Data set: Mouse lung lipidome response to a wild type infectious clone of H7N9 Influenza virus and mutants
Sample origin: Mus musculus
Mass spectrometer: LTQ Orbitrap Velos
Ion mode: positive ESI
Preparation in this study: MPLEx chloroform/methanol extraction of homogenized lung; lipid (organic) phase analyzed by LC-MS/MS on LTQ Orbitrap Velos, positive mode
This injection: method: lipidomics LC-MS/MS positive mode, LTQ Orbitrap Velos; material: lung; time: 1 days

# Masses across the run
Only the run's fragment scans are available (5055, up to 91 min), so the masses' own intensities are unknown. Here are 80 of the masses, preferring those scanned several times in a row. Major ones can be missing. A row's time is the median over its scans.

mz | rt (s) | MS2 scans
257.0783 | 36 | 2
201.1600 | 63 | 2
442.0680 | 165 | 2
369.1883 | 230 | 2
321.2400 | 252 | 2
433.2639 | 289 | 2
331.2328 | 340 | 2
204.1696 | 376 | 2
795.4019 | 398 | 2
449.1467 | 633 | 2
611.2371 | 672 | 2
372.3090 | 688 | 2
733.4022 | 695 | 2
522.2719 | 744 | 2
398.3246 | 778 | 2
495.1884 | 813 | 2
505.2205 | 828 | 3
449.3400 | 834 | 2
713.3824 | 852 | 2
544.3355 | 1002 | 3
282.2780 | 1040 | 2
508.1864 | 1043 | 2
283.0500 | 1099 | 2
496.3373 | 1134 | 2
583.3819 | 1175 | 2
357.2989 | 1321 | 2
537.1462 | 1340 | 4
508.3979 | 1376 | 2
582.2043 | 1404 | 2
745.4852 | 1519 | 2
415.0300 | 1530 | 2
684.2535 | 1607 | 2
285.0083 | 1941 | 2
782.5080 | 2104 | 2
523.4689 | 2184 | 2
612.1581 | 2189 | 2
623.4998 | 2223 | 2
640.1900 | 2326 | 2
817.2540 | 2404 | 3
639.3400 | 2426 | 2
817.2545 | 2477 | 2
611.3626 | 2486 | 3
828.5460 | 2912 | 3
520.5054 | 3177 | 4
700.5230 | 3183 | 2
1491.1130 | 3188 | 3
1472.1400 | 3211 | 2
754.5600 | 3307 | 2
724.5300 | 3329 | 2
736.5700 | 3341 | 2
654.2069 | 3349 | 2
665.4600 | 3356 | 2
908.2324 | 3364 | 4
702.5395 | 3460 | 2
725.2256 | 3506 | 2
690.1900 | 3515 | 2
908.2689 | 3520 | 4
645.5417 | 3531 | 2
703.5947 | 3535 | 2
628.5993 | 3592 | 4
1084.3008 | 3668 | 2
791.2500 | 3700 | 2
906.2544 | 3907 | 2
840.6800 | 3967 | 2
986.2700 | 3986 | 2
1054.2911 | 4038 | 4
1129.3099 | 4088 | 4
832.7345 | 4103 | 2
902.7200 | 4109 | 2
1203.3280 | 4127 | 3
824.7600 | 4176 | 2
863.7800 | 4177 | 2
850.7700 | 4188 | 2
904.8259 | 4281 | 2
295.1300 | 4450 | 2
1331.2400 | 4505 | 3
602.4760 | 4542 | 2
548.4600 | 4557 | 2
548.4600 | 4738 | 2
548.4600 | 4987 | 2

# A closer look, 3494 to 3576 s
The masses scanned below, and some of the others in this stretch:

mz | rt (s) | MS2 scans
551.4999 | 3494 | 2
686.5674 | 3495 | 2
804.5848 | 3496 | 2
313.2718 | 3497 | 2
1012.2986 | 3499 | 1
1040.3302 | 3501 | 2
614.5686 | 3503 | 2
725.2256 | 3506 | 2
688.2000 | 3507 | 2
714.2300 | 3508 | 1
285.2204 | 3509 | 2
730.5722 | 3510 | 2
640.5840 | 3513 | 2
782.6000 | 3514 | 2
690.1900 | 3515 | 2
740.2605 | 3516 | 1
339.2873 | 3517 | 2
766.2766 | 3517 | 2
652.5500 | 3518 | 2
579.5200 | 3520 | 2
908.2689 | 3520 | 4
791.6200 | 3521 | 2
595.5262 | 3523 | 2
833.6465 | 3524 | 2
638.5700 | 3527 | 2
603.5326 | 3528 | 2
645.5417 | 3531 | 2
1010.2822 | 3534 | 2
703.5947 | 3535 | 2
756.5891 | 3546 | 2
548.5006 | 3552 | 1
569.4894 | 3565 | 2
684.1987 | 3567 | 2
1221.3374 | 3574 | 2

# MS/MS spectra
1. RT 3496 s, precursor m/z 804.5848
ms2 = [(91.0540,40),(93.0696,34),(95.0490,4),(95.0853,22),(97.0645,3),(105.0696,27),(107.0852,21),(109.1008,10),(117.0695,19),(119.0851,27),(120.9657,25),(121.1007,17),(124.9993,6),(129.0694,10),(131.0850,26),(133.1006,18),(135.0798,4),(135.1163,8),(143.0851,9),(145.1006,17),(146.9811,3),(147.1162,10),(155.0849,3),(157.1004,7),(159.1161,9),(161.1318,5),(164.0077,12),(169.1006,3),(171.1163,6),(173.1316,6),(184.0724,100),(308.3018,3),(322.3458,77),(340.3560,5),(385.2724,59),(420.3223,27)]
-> Composition C47H83NO7P+; not identified further.
Peak assignments:
91.0540 C7H7+
93.0696 C7H9+
95.0853 C7H11+
105.0696 C8H9+
107.0852 C8H11+
109.1008 C8H13+
117.0695 C9H9+
119.0851 C9H11+
121.1007 C9H13+
124.9993 C2H6O4P+
129.0694 C10H9+
131.0850 C10H11+
133.1006 C10H13+
135.1163 C10H15+
143.0851 C11H11+
145.1006 C11H13+
147.1162 C11H15+
157.1004 C12H13+
159.1161 C12H15+
161.1318 C12H17+
171.1163 C13H15+
173.1316 C13H17+
184.0724 C5H15NO4P+
322.3458 C22H44N+
340.3560 C22H46NO+
385.2724 C25H37O3+

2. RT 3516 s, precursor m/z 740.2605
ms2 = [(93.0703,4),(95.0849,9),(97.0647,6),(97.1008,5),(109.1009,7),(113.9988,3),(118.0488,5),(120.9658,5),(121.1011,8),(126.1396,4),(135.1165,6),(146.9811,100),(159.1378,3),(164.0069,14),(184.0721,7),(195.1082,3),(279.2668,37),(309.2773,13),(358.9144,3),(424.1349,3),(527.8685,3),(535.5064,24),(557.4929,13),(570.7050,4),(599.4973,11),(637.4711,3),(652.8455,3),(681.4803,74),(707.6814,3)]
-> Low-mass fragments fit 135.1165 C10H15+, 121.1011 C9H13+, 118.0488 C4H8NO3+, 109.1009 C8H13+, 97.0647 C6H9O+, 95.0849 C7H11+.

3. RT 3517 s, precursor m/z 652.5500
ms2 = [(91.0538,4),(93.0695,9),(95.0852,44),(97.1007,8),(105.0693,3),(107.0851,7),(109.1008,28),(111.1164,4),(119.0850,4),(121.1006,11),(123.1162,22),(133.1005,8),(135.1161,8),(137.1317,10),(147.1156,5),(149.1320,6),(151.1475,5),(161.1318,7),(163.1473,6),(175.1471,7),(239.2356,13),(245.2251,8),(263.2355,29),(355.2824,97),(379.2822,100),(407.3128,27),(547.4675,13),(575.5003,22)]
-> Best ion formula, uncertain: C39H74NO6+.
Peak assignments:
91.0538 C7H7+
93.0695 C7H9+
95.0852 C7H11+
97.1007 C7H13+
107.0851 C8H11+
109.1008 C8H13+
121.1006 C9H13+
123.1162 C9H15+
133.1005 C10H13+
135.1161 C10H15+
137.1317 C10H17+
147.1156 C11H15+
149.1320 C11H17+
151.1475 C11H19+
161.1318 C12H17+
163.1473 C12H19+
175.1471 C13H19+
239.2356 C16H31O+
245.2251 C18H29+
263.2355 C18H31O+
355.2824 C21H39O4+
379.2822 C23H39O4+
407.3128 C25H43O4+
547.4675 C35H63O4+
575.5003 C37H67O4+

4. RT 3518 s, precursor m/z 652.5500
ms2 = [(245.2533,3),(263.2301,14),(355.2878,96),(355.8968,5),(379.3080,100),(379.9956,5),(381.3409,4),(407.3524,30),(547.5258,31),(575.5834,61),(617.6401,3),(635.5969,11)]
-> Composition C39H74NO6+; not identified further. A better scan would help confirm this.

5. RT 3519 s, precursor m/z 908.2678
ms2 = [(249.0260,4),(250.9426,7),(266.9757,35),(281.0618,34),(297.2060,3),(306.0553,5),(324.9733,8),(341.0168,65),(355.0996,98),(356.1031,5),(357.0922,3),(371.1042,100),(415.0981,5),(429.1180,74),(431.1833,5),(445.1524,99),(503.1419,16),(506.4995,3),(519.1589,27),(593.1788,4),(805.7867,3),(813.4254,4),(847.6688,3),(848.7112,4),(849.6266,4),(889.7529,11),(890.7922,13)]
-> Likely siloxane background ion. A better scan would help confirm this.

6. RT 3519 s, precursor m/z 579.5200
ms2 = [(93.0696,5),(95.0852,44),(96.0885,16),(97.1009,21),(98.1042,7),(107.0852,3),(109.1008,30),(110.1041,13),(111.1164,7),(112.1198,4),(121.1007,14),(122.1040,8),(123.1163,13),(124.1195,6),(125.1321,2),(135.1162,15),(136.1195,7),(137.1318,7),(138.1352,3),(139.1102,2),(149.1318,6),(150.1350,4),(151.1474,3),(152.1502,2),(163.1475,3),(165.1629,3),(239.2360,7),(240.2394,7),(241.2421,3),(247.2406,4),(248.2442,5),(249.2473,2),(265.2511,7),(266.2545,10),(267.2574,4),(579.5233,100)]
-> Low-mass fragments fit 165.1629 C12H21+, 163.1475 C12H19+, 151.1474 C11H19+, 149.1318 C11H17+, 137.1318 C10H17+, 135.1162 C10H15+, 123.1163 C9H15+, 121.1007 C9H13+, 111.1164 C8H15+, 109.1008 C8H13+, 107.0852 C8H11+, 97.1009 C7H13+, 95.0852 C7H11+, 93.0696 C7H9+.

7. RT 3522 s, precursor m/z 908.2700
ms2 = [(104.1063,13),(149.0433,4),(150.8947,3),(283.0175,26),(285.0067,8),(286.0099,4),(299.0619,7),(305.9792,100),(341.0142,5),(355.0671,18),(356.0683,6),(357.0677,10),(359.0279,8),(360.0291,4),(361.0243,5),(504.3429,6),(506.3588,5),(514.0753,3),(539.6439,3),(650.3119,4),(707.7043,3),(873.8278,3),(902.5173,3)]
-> Likely siloxane background ion. A better scan would help confirm this.

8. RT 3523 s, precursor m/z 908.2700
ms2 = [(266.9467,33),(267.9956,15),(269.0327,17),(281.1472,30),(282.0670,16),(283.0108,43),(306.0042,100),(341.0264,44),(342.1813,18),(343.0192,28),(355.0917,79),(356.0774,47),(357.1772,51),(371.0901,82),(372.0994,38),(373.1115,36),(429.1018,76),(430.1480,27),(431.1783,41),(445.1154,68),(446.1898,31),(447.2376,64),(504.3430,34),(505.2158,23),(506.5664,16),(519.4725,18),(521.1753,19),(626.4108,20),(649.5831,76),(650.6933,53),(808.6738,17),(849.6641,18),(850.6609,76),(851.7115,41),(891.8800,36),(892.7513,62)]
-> Likely siloxane background ion. A better scan would help confirm this.

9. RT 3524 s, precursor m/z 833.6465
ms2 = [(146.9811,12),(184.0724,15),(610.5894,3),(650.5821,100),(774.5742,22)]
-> Likely formula C47H91N2O6P ([M+Na]+, ion C47H91N2NaO6P+). Likely class: Sphingolipids.
Peak assignments:
146.9811 C2H5NaO4P+
774.5742 C44H82NNaO6P+

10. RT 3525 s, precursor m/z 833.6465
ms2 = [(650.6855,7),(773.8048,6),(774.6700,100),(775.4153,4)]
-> Composition C47H91N2NaO6P+; not identified further. A better scan would help confirm this.

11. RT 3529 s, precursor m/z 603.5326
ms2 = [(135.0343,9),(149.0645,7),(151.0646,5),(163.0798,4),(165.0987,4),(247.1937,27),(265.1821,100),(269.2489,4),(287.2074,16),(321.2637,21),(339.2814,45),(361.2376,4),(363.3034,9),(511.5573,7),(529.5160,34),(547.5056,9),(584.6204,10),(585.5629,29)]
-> Best ion formula, uncertain: C39H71O4+.

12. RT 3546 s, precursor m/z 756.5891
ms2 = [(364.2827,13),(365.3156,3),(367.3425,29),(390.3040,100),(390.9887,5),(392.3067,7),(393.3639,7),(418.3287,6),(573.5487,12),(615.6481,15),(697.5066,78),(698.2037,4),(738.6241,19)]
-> Best ion formula, uncertain: C43H83NO7P+. A better scan would help confirm this.
Peak assignments:
364.2827 C22H38NO3+
418.3287 C26H44NO3+

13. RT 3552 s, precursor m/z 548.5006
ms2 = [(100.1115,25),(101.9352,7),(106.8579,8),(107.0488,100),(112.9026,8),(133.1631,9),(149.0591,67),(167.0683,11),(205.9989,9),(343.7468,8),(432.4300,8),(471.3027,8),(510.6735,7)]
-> Composition C35H66NO3+; not identified further. Likely class: Fatty Acyls.
Peak assignments:
107.0488 C7H7O+
149.0591 C9H9O2+

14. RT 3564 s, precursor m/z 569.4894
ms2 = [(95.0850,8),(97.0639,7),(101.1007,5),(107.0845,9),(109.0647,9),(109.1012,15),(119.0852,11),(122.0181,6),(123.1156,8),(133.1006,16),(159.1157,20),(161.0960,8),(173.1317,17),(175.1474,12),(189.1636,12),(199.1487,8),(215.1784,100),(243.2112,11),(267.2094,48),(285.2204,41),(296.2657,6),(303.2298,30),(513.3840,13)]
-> Ranked ion formulas (unconfirmed): C38H65O3+, score 0.76. If right, neutral C38H64O3, [M+H]+. If C38H65O3+: peaks explained: 303.2298 C20H31O2+, 285.2204 C20H29O+, 267.2094 C20H27+, 215.1784 C16H23+, 189.1636 C14H21+, 175.1474 C13H19+, 173.1317 C13H17+, 161.0960 C11H13O+, 159.1157 C12H15+, 133.1006 C10H13+, 123.1156 C9H15+, 119.0852 C9H11+, 109.1012 C8H13+, 109.0647 C7H9O+, 107.0845 C8H11+, 97.0639 C6H9O+, 95.0850 C7H11+.

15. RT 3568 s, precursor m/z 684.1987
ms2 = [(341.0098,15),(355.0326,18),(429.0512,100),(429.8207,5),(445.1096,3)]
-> Likely siloxane background ion. A better scan would help confirm this.

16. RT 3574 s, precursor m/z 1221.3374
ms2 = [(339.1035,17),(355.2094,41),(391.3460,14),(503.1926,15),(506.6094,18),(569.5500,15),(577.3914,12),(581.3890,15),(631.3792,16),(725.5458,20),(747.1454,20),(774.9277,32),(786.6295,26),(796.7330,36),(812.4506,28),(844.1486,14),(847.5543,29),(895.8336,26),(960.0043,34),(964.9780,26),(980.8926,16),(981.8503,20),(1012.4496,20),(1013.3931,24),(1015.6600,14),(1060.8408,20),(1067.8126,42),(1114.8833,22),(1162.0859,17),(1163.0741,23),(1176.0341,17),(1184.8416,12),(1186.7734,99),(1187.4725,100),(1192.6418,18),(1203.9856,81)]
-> Best ion formula, uncertain: C62H61O26+. Some main peaks are unassigned, so the spectrum may be mixed.

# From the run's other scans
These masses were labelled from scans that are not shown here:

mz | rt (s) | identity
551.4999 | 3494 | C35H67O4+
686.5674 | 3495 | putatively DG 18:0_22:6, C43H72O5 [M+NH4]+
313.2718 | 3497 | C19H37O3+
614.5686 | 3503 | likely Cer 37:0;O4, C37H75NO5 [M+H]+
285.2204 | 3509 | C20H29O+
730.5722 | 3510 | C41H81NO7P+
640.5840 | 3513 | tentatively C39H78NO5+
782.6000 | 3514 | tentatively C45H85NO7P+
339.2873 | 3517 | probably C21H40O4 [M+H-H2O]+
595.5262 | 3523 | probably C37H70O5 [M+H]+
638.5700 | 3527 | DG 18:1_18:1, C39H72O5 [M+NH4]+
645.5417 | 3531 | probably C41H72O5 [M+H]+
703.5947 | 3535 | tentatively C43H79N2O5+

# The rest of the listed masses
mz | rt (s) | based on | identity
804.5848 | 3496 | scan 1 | C47H83NO7P+
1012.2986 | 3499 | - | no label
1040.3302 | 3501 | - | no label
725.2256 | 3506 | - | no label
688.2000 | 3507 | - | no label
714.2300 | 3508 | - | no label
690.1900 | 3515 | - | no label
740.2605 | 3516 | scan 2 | no label
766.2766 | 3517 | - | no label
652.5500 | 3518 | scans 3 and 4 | tentatively C39H74NO6+
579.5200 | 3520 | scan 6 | no label
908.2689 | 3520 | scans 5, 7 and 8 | probably a siloxane background ion
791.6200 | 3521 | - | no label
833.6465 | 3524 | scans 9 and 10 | probably C47H91N2O6P [M+Na]+
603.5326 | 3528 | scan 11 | tentatively C39H71O4+
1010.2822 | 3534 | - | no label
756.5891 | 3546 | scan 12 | tentatively C43H83NO7P+
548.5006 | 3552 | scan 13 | C35H66NO3+
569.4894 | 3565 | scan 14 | no label
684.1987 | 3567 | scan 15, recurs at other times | probably a siloxane background ion (perhaps background, or a peak's tail)
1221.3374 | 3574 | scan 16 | tentatively C62H61O26+ (the spectrum may be mixed)